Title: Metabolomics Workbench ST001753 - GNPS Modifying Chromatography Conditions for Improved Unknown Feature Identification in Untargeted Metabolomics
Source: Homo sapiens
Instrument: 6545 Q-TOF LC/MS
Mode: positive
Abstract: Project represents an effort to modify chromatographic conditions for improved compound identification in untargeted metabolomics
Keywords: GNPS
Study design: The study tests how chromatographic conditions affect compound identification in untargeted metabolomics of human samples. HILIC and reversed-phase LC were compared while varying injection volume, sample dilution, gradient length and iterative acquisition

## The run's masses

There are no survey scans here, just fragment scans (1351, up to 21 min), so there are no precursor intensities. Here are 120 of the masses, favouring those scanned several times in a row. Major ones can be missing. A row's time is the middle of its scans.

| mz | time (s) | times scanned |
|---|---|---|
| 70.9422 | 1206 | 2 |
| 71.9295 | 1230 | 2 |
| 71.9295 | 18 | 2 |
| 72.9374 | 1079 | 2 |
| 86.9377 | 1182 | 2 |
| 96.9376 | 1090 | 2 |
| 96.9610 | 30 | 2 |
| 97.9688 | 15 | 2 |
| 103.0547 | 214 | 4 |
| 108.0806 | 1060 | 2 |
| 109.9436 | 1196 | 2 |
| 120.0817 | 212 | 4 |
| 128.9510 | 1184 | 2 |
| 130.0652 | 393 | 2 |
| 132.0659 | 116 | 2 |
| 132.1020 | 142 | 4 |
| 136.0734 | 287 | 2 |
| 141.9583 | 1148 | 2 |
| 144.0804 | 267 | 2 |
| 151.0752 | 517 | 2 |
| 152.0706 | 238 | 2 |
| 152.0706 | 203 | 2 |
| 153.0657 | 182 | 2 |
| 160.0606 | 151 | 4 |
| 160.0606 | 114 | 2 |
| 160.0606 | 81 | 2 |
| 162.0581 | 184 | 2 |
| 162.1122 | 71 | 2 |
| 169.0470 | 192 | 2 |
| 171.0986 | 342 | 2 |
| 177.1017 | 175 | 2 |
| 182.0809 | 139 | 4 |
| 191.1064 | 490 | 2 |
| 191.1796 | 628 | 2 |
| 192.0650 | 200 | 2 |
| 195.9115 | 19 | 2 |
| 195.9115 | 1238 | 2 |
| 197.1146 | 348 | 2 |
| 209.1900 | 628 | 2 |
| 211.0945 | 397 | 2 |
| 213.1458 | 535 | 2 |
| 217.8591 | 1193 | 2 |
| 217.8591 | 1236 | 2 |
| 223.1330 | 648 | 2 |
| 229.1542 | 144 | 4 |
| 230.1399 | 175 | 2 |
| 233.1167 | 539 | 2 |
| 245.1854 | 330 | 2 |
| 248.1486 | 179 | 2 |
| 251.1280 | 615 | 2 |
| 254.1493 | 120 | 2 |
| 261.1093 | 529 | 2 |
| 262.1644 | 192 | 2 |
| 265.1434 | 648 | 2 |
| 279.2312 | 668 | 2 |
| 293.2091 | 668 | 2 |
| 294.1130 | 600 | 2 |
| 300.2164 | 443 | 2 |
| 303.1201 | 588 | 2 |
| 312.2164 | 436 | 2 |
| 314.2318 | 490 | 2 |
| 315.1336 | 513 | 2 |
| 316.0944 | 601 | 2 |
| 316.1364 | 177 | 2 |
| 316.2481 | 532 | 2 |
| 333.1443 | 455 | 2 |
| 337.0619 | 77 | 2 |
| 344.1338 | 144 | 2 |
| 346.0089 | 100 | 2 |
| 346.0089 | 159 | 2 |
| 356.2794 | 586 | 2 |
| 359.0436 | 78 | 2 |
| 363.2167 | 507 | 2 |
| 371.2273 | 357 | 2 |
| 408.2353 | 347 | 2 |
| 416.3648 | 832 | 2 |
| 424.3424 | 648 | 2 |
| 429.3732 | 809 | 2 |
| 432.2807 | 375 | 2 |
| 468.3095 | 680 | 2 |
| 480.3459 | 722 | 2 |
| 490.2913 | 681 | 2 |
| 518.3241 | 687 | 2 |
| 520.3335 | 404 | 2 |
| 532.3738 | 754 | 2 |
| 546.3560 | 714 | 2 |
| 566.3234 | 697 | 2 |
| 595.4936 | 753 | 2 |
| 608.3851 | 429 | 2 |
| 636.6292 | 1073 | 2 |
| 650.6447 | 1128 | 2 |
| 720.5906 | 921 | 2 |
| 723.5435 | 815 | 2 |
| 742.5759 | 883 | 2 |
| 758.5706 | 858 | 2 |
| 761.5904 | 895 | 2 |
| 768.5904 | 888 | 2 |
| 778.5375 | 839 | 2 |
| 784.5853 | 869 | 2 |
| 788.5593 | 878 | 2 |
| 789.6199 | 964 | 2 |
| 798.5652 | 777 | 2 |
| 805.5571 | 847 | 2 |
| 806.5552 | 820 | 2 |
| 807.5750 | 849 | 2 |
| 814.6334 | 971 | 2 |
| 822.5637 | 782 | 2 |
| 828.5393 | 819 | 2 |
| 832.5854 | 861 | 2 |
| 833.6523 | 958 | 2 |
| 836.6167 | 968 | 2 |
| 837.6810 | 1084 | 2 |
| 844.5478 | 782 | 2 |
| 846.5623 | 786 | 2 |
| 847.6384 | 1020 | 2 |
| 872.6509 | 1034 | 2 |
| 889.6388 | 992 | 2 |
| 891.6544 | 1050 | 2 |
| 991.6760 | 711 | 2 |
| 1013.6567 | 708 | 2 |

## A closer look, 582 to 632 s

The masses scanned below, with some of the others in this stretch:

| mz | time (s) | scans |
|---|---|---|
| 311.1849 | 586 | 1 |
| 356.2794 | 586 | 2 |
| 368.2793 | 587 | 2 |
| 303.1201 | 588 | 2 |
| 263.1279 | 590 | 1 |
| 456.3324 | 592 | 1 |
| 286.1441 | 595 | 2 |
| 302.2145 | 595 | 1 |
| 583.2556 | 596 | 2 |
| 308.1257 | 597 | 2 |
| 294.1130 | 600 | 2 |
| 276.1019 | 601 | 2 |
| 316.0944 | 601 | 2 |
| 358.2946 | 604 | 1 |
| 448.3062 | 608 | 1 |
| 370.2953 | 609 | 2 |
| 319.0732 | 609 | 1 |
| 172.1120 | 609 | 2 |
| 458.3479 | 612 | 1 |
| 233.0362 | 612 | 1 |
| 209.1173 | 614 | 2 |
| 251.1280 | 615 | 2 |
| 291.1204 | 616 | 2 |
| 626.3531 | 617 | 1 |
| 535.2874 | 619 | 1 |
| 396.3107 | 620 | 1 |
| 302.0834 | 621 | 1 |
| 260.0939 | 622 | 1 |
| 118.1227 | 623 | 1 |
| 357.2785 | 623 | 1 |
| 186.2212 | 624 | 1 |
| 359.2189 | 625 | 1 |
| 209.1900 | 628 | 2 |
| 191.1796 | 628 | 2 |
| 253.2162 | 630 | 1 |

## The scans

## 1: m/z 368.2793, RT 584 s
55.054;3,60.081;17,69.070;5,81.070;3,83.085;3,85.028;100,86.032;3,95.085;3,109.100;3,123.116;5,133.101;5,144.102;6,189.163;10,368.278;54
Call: Composition C21H38NO4+; not identified further.
Assigned peaks:
- m/z 368.278 C21H38NO4+ precursor
- m/z 189.163 C14H21+
- m/z 144.102 C7H14NO2+
- m/z 133.101 C10H13+
- m/z 123.116 C9H15+
- m/z 85.028 C4H5O2+
- m/z 69.070 C5H9+
- m/z 60.081 C3H10N+

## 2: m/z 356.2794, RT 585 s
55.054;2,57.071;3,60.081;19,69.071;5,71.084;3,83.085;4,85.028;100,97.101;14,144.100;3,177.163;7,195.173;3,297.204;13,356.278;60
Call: Lipid: CAR 13:1 (C20H37NO4, [M+H]+). The chain is known only by its carbons and double bonds.
Assigned peaks:
- m/z 356.278 C20H38NO4+ precursor
- m/z 177.163 C13H21+
- m/z 97.101 C7H13+
- m/z 85.028 C4H5O2+
- m/z 83.085 C6H11+
- m/z 60.081 C3H10N+

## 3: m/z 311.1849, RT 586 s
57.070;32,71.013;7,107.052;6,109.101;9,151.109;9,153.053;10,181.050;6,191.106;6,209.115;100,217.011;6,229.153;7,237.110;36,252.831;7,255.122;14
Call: Tentative composition C17H27O5+. Much of the strong signal is not assigned to this ion.

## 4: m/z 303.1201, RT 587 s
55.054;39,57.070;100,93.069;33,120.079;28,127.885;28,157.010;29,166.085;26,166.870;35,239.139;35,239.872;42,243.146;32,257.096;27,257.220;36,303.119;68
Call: Fragments with one fitting formula: 57.070 C4H9+, 55.054 C4H7+.

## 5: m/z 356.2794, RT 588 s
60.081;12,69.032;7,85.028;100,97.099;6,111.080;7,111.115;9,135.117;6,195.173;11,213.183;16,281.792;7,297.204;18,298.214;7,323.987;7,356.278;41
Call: CAR 13:1, C20H37NO4, [M+H]+; acylcarnitine by its class-specific fragments. Double-bond position and branching are not determined.
Assigned peaks:
- m/z 356.278 C20H38NO4+ precursor
- m/z 195.173 C13H23O+
- m/z 135.117 C10H15+
- m/z 111.080 C7H11O+
- m/z 85.028 C4H5O2+
- m/z 60.081 C3H10N+

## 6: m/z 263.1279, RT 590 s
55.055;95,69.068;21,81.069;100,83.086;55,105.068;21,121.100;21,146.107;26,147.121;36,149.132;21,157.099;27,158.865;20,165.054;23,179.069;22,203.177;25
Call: Composition C15H19O4+; not identified further.
Assigned peaks:
- m/z 179.069 C10H11O3+ loss of C5H8O
- m/z 165.054 C9H9O3+ loss of C6H10O
- m/z 149.132 C11H17+
- m/z 83.086 C6H11+
- m/z 81.069 C6H9+
- m/z 55.055 C4H7+

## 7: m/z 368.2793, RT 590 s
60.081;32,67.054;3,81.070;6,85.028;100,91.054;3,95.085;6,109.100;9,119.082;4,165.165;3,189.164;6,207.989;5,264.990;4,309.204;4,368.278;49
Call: CAR 14:2, C21H37NO4, [M+H]+; acylcarnitine by its class-specific fragments. Double-bond position and branching are not determined.
Assigned peaks:
- m/z 368.278 C21H38NO4+ precursor
- m/z 309.204 C18H29O4+ loss of C3H9N
- m/z 189.164 C14H21+
- m/z 109.100 C8H13+
- m/z 95.085 C7H11+
- m/z 85.028 C4H5O2+
- m/z 81.070 C6H9+
- m/z 60.081 C3H10N+

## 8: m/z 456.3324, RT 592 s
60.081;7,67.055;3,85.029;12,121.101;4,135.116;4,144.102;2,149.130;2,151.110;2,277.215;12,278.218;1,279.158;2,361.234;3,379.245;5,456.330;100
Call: Fragments are those of a acylcarnitine. Mass fits CAR 18:2;O2, C25H45NO6, as [M+H]+.
Assigned peaks:
- m/z 456.330 C25H46NO6+ precursor
- m/z 277.215 C18H29O2+
- m/z 144.102 C7H14NO2+
- m/z 135.116 C10H15+
- m/z 121.101 C9H13+
- m/z 85.029 C4H5O2+
- m/z 67.055 C5H7+
- m/z 60.081 C3H10N+

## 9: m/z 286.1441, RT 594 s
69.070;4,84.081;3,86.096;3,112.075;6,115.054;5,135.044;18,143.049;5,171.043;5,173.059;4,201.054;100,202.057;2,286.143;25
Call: [M+H]+ of Piperine (C17H19NO3); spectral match. O1COc2ccc(C=CC=CC(=O)N3CCCCC3)cc21.
Assigned peaks:
- m/z 286.143 C17H20NO3+ precursor
- m/z 201.054 C12H9O3+ (piece *C(=O)C=CC=Cc1ccc2c(c1)OCO2)
- m/z 173.059 C11H9O2+ (piece *C=CC=Cc1ccc2c(c1)OCO2)
- m/z 171.043 C11H7O2+
- m/z 143.049 C10H7O+
- m/z 135.044 C8H7O2+
- m/z 115.054 C9H7+
- m/z 112.075 C6H10NO+ (piece *C(=O)N1CCCCC1)
- m/z 86.096 C5H12N+ (piece *N1CCCCC1)
- m/z 84.081 C5H10N+ tetrahydropyridinium (piperidine type)
- m/z 69.070 C5H9+

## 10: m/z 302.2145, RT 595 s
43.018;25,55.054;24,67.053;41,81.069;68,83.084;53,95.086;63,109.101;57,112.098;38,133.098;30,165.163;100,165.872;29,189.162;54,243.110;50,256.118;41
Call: Tentative composition C16H32NO2S+. A better scan would help confirm this.

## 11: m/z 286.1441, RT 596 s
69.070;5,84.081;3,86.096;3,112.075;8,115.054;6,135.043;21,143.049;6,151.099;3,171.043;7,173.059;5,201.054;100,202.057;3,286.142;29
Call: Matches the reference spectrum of Piperine. Formula C17H19NO3, ion [M+H]+, structure O=C(C=CC=Cc1ccc2c(c1)OCO2)N1CCCCC1. Stereochemistry is not determined.
Assigned peaks:
- m/z 286.142 C17H20NO3+ precursor
- m/z 201.054 C12H9O3+ (piece *C(=O)C=CC=Cc1ccc2c(c1)OCO2)
- m/z 173.059 C11H9O2+ (piece *C=CC=Cc1ccc2c(c1)OCO2)
- m/z 171.043 C11H7O2+
- m/z 143.049 C10H7O+
- m/z 135.043 C8H7O2+
- m/z 115.054 C9H7+
- m/z 112.075 C6H10NO+ (piece *C(=O)N1CCCCC1)
- m/z 86.096 C5H12N+ (piece *N1CCCCC1)
- m/z 84.081 C5H10N+ tetrahydropyridinium (piperidine type)
- m/z 69.070 C5H9+

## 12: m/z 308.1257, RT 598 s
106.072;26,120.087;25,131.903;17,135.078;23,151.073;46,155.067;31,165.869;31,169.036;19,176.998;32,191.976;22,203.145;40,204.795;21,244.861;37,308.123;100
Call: Comes out with scan 9, and the two masses fit one molecule, C17H19NO3, as [M+H]+ there and [M+Na]+ here. The ion is then C17H19NNaO3+.

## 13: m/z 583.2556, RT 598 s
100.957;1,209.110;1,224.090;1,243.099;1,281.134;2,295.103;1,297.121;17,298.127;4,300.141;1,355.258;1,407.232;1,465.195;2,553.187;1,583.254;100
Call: C33H35N4O6+; most likely C33H34N4O6 as [M+H]+. No structure assigned.
Candidates for C33H34N4O6 [M+H]+, with the chance of each:
- 0.16 C=CC1=C(C)C(=O)NC1=Cc1[nH]c(Cc2[nH]c3c(c2CCC(=O)O)C(C)C2=C(C=C)C(=O)NC2=C3)c(CCC(=O)O)c1C
- 0.05 COc1cn2c(c(Cc3c4n(cc(OC)c3=O)-c3c(ccnc3CC(C)C)C4O)c1=O)C(=O)c1ccnc(CC(C)C)c1-2 (in silico)
- 0.79 other
Assigned peaks:
- m/z 583.254 C33H35N4O6+ precursor
- m/z 407.232 C25H31N2O3+
- m/z 297.121 C14H19NO6+•
- m/z 295.103 C12H15N4O5+

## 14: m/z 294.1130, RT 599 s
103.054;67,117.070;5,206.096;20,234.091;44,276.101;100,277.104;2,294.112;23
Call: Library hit: oxaprozin; C18H15NO3; [M+H]+; O=C(O)CCc1nc(-c2ccccc2)c(-c2ccccc2)o1.
Assigned peaks:
- m/z 294.112 C18H16NO3+ precursor
- m/z 276.101 C18H14NO2+ loss of H2O
- m/z 234.091 C16H12NO+ (piece *Cc1nc(-c2ccccc2)c(-c2ccccc2)o1)
- m/z 206.096 C15H12N+ loss of C3H4O3
- m/z 117.070 C9H9+
- m/z 103.054 C8H7+

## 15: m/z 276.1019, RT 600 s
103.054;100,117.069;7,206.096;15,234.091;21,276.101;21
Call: Comes out with scan 14, and together they fit one molecule, C18H15NO3, as [M+H]+ there and [M+H-H2O]+ here. Best structure, with high confidence: oxaprozin, O=C(O)CCc1nc(-c2ccccc2)c(-c2ccccc2)o1 (C18H15NO3, [M+H-H2O]+).
Candidates for C18H15NO3 [M+H-H2O]+, with the chance of each:
- 0.91 oxaprozin, O=C(O)CCc1nc(-c2ccccc2)c(-c2ccccc2)o1
- 0.09 other
Assigned peaks:
- m/z 276.101 C18H14NO2+ precursor
- m/z 234.091 C16H12NO+ loss of C2H2O
- m/z 206.096 C15H12N+ loss of C3H2O2
- m/z 117.069 C9H9+
- m/z 103.054 C8H7+

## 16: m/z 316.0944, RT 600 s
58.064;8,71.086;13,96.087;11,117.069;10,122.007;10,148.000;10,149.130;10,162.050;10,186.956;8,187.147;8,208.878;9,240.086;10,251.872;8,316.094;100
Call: Elutes with scan 14, and together they fit one molecule, C18H15NO3, as [M+H]+ there and [M+Na]+ here. That would make the ion C18H15NNaO3+.

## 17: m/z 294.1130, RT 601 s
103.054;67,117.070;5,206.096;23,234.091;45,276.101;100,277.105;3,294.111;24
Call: [M+H]+ of oxaprozin (C18H15NO3); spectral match. O=C(O)CCc1nc(-c2ccccc2)c(-c2ccccc2)o1.
Assigned peaks:
- m/z 294.111 C18H16NO3+ precursor
- m/z 276.101 C18H14NO2+ loss of H2O
- m/z 234.091 C16H12NO+ (piece *Cc1nc(-c2ccccc2)c(-c2ccccc2)o1)
- m/z 206.096 C15H12N+ loss of C3H4O3
- m/z 117.070 C9H9+
- m/z 103.054 C8H7+

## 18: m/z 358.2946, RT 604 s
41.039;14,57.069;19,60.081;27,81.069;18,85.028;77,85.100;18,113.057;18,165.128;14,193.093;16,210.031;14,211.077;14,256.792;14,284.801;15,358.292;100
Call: Fragments with one fitting formula: 85.028 C4H5O2+, 60.081 C3H10N+, 57.069 C4H9+, 41.039 C3H5+. Often a marker: 85.028 (the acylcarnitine marker); isomers are possible. Candidate ion formulas, none certain: C20H40NO4+, score 0.12.

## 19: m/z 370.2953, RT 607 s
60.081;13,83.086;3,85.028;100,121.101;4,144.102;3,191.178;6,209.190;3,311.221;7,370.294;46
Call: acylcarnitine; CAR 14:1; C21H39NO4; [M+H]+.
Assigned peaks:
- m/z 370.294 C21H40NO4+ precursor
- m/z 311.221 C18H31O4+ loss of C3H9N
- m/z 85.028 C4H5O2+
- m/z 60.081 C3H10N+

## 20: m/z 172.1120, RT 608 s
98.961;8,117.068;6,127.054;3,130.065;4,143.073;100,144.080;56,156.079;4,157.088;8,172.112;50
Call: C12H14N+; most likely C12H13N as [M+H]+. No structure assigned.
Candidates for C12H13N [M+H]+, with the chance of each:
- 0.15 CCc1c[nH]cc1-c1ccccc1 (in silico)
- 0.14 N-ethylnaphthalen-1-amine, CCNc1cccc2ccccc12
- 0.09 N-ethylnaphthalen-2-amine, CCNc1ccc2ccccc2c1
- 0.62 other
Assigned peaks:
- m/z 172.112 C12H14N+ precursor
- m/z 144.080 C10H10N+ loss of C2H4
- m/z 143.073 C10H9N+•

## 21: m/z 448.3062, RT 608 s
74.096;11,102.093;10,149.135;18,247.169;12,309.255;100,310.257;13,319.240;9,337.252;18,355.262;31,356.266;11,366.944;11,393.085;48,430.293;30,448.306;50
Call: C26H42NO5+; most likely C26H41NO5 as [M+H]+. No structure assigned.

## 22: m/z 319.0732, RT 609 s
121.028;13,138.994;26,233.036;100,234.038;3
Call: Best structure, with high confidence: Fenofibric acid, CC(C)(Oc1ccc(C(=O)c2ccc(Cl)cc2)cc1)C(=O)O (C17H15ClO4, [M+H]+).
Candidates for C17H15ClO4 [M+H]+, with the chance of each:
- 0.97 Fenofibric acid, CC(C)(Oc1ccc(C(=O)c2ccc(Cl)cc2)cc1)C(=O)O
- 0.03 other
Assigned peaks:
- m/z 233.036 C13H10ClO2+ (piece *Oc1ccc(C(=O)c2ccc(Cl)cc2)cc1)
- m/z 138.994 C7H4ClO+ (piece *C(=O)c1ccc(Cl)cc1)
- m/z 121.028 C7H5O2+

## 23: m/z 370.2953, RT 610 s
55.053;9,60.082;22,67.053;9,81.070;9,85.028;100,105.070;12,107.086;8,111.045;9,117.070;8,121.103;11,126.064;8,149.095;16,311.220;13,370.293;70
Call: Lipid: CAR 14:1 (C21H39NO4, [M+H]+). Double-bond position and branching are not determined.
Assigned peaks:
- m/z 370.293 C21H40NO4+ precursor
- m/z 311.220 C18H31O4+ loss of C3H9N
- m/z 117.070 C9H9+
- m/z 111.045 C6H7O2+
- m/z 107.086 C8H11+
- m/z 105.070 C8H9+
- m/z 85.028 C4H5O2+
- m/z 81.070 C6H9+
- m/z 60.082 C3H10N+

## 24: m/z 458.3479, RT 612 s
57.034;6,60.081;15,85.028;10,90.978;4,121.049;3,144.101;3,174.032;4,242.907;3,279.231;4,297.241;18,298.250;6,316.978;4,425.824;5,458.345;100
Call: Level 3: CAR 18:1;O2 | C25H47NO6 | [M+H]+.
Assigned peaks:
- m/z 458.345 C25H48NO6+ precursor
- m/z 297.241 C18H33O3+
- m/z 279.231 C18H31O2+
- m/z 144.101 C7H14NO2+
- m/z 121.049 C4H9O4+
- m/z 85.028 C4H5O2+
- m/z 60.081 C3H10N+
- m/z 57.034 C3H5O+

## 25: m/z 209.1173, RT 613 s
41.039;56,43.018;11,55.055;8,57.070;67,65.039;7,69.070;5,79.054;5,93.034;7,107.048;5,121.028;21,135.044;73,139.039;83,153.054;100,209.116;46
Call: Composition C12H17O3+; not identified further.
Assigned peaks:
- m/z 209.116 C12H17O3+ precursor
- m/z 153.054 C8H9O3+ loss of C4H8
- m/z 139.039 C7H7O3+ loss of C5H10
- m/z 135.044 C8H7O2+ loss of C4H10O
- m/z 121.028 C7H5O2+ loss of C5H12O
- m/z 107.048 C7H7O+
- m/z 93.034 C6H5O+
- m/z 79.054 C6H7+
- m/z 69.070 C5H9+
- m/z 65.039 C5H5+
- m/z 57.070 C4H9+
- m/z 55.055 C4H7+
- m/z 43.018 C2H3O+
- m/z 41.039 C3H5+

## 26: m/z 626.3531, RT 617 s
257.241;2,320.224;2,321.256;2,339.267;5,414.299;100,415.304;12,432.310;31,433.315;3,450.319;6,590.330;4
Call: C32H52NO11+; most likely C32H51NO11 as [M+H]+. No structure assigned.
Candidates for C32H51NO11 [M+H]+, with the chance of each:
- 0.14 Glycochenodeoxycholic acid 3-glucuronide, CC(CCC(=O)NCC(=O)O)C1CCC2C3C(O)CC4CC(OC5OC(C(=O)O)C(O)C(O)C5O)CCC4(C)C3CCC12C
- 0.08 CC(CCC(=O)NCC(=O)O)C1CCC2C3CCC4CC(OC5OC(C(=O)O)C(O)C(O)C5O)CCC4(C)C3CC(O)C12C (in silico)
- 0.78 other
Assigned peaks:
- m/z 590.330 C32H48NO9+ loss of 2 H2O
- m/z 450.319 C26H44NO5+
- m/z 432.310 C26H42NO4+
- m/z 414.299 C26H40NO3+
- m/z 339.267 C24H35O+

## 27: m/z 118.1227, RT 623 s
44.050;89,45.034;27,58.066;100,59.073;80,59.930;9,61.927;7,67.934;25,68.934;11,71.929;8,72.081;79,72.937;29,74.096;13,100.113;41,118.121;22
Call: [M+H]+ of C6H15NO. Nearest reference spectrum N,N-Diethylethanolamine, CCN(CC)CCO; the fit is partial, so an isomer is as likely.
Assigned peaks:
- m/z 118.121 C6H16NO+ precursor
- m/z 100.113 C6H14N+ loss of H2O
- m/z 74.096 C4H12N+ loss of C2H4O
- m/z 72.081 C4H10N+ loss of C2H6O
- m/z 58.066 C3H8N+ loss of C3H8O
- m/z 45.034 C2H5O+ loss of C4H11N
- m/z 44.050 C2H6N+ loss of C4H10O

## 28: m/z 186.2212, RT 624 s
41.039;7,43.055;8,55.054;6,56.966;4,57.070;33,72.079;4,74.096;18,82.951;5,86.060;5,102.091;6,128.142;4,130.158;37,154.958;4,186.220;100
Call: Tentative composition C12H28N+. This spectrum alone may not be enough to confirm it.
Assigned peaks:
- m/z 186.220 C12H28N+ precursor
- m/z 130.158 C8H20N+ loss of C4H8
- m/z 128.142 C8H18N+ loss of C4H10
- m/z 74.096 C4H12N+
- m/z 57.070 C4H9+
- m/z 55.054 C4H7+
- m/z 41.039 C3H5+

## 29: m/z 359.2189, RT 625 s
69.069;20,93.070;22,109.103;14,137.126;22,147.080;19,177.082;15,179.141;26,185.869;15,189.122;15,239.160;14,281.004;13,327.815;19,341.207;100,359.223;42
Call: Composition C20H32NaO4+; not identified further.
Assigned peaks:
- m/z 341.207 C20H30NaO3+ loss of H2O
- m/z 179.141 C10H20NaO+
- m/z 147.080 C10H11O+
- m/z 93.070 C7H9+
- m/z 69.069 C5H9+

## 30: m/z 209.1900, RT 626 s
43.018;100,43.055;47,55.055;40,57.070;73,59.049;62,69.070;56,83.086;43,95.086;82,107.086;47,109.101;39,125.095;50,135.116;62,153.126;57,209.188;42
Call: Composition C14H25O+; not identified further.
Assigned peaks:
- m/z 209.188 C14H25O+ precursor
- m/z 153.126 C10H17O+ loss of C4H8
- m/z 135.116 C10H15+ loss of C4H10O
- m/z 125.095 C8H13O+ loss of C6H12
- m/z 109.101 C8H13+
- m/z 107.086 C8H11+
- m/z 95.086 C7H11+
- m/z 83.086 C6H11+
- m/z 69.070 C5H9+
- m/z 59.049 C3H7O+
- m/z 57.070 C4H9+
- m/z 55.055 C4H7+
- m/z 43.055 C3H7+
- m/z 43.018 C2H3O+

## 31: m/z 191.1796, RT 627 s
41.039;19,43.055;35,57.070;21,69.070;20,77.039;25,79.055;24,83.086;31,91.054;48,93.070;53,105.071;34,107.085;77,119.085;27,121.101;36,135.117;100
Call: Composition C14H23+; not identified further.
Assigned peaks:
- m/z 135.117 C10H15+ loss of C4H8
- m/z 121.101 C9H13+ loss of C5H10
- m/z 119.085 C9H11+ loss of C5H12
- m/z 107.085 C8H11+ loss of C6H12
- m/z 93.070 C7H9+ loss of C7H14
- m/z 91.054 C7H7+
- m/z 83.086 C6H11+
- m/z 79.055 C6H7+
- m/z 77.039 C6H5+
- m/z 69.070 C5H9+
- m/z 57.070 C4H9+
- m/z 43.055 C3H7+
- m/z 41.039 C3H5+

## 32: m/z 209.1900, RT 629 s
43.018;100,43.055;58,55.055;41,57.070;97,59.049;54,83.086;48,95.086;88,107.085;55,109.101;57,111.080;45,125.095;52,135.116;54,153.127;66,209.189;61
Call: Composition C14H25O+; not identified further.
Assigned peaks:
- m/z 209.189 C14H25O+ precursor
- m/z 153.127 C10H17O+ loss of C4H8
- m/z 135.116 C10H15+ loss of C4H10O
- m/z 125.095 C8H13O+ loss of C6H12
- m/z 111.080 C7H11O+ loss of C7H14
- m/z 109.101 C8H13+
- m/z 107.085 C8H11+
- m/z 95.086 C7H11+
- m/z 83.086 C6H11+
- m/z 59.049 C3H7O+
- m/z 57.070 C4H9+
- m/z 55.055 C4H7+
- m/z 43.055 C3H7+
- m/z 43.018 C2H3O+

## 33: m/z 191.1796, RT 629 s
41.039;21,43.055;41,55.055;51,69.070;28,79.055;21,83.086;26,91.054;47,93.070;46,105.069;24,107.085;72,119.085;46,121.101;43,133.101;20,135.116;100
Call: Composition C14H23+; not identified further.
Assigned peaks:
- m/z 135.116 C10H15+ loss of C4H8
- m/z 133.101 C10H13+ loss of C4H10
- m/z 121.101 C9H13+ loss of C5H10
- m/z 119.085 C9H11+ loss of C5H12
- m/z 107.085 C8H11+ loss of C6H12
- m/z 105.069 C8H9+ loss of C6H14
- m/z 93.070 C7H9+ loss of C7H14
- m/z 91.054 C7H7+
- m/z 83.086 C6H11+
- m/z 79.055 C6H7+
- m/z 69.070 C5H9+
- m/z 55.055 C4H7+
- m/z 43.055 C3H7+
- m/z 41.039 C3H5+

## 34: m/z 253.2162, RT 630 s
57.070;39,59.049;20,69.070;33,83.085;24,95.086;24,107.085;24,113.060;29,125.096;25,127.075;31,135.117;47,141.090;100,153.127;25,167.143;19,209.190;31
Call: C16H29O2+; most likely C16H28O2 as [M+H]+. No structure assigned.
Assigned peaks:
- m/z 209.190 C14H25O+ loss of C2H4O
- m/z 167.143 C11H19O+ loss of C5H10O
- m/z 153.127 C10H17O+
- m/z 141.090 C8H13O2+
- m/z 135.117 C10H15+
- m/z 127.075 C7H11O2+
- m/z 125.096 C8H13O+
- m/z 113.060 C6H9O2+
- m/z 107.085 C8H11+
- m/z 95.086 C7H11+
- m/z 83.085 C6H11+
- m/z 69.070 C5H9+
- m/z 59.049 C3H7O+
- m/z 57.070 C4H9+

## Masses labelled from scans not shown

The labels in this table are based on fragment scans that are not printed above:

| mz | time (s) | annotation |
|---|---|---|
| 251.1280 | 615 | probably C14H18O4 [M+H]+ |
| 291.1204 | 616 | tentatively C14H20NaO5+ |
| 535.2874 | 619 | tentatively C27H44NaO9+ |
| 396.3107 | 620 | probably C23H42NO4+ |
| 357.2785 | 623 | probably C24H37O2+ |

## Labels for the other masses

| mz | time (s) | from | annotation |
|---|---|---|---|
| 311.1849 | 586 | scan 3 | tentatively C17H27O5+ (the spectrum may be mixed) |
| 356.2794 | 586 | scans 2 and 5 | CAR 13:1, C20H37NO4 [M+H]+ |
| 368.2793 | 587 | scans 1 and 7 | CAR 14:2, C21H37NO4 [M+H]+ |
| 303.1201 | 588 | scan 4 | unassigned |
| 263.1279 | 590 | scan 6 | C15H19O4+ |
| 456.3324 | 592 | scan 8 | CAR 18:2;O2, C25H45NO6 [M+H]+ |
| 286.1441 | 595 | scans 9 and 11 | putatively Piperine, C17H19NO3 [M+H]+ |
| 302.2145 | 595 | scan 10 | tentatively C16H32NO2S+ |
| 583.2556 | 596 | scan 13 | probably C33H34N4O6 [M+H]+ |
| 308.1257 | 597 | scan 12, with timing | probably [M+Na]+ of the molecule that gives 286.1441 (putatively Piperine) |
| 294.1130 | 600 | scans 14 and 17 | putatively oxaprozin, C18H15NO3 [M+H]+ |
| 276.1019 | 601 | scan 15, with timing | probably [M+H-H2O]+ of the molecule that gives 294.1130 (putatively oxaprozin) |
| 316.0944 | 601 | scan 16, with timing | probably [M+Na]+ of the molecule that gives 294.1130 (putatively oxaprozin) |
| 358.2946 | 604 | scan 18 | unassigned |
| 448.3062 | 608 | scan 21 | probably C26H41NO5 [M+H]+ |
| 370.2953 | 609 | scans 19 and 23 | CAR 14:1, C21H39NO4 [M+H]+ |
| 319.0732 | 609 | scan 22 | Fenofibric acid, C17H15ClO4 [M+H]+ |
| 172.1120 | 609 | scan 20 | probably C12H13N [M+H]+ |
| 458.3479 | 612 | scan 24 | CAR 18:1;O2, C25H47NO6 [M+H]+ |
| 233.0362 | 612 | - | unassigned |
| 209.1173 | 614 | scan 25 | C12H17O3+ |
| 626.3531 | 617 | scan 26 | probably C32H51NO11 [M+H]+ |
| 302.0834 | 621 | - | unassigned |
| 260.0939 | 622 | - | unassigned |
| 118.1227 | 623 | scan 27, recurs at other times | tentatively N,N-Diethylethanolamine or an isomer, C6H15NO [M+H]+, usually a lab contaminant (perhaps background, or a peak's tail) |
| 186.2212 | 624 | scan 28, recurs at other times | tentatively C12H28N+ (perhaps background, or a peak's tail) |
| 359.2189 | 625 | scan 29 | C20H32NaO4+ |
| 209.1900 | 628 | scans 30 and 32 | C14H25O+ |
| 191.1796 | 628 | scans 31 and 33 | C14H23+ |
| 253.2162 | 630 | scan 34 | probably C16H28O2 [M+H]+ |

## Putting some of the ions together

- At 595 s, 2 masses probably come from one molecule, putatively Piperine (C17H19NO3): 286.1441 [M+H]+ and 308.1257 [M+Na]+.
- At 600 s, 3 masses probably come from one molecule, putatively oxaprozin (C18H15NO3): 294.1130 [M+H]+, 316.0944 [M+Na]+ and 276.1019 [M+H-H2O]+.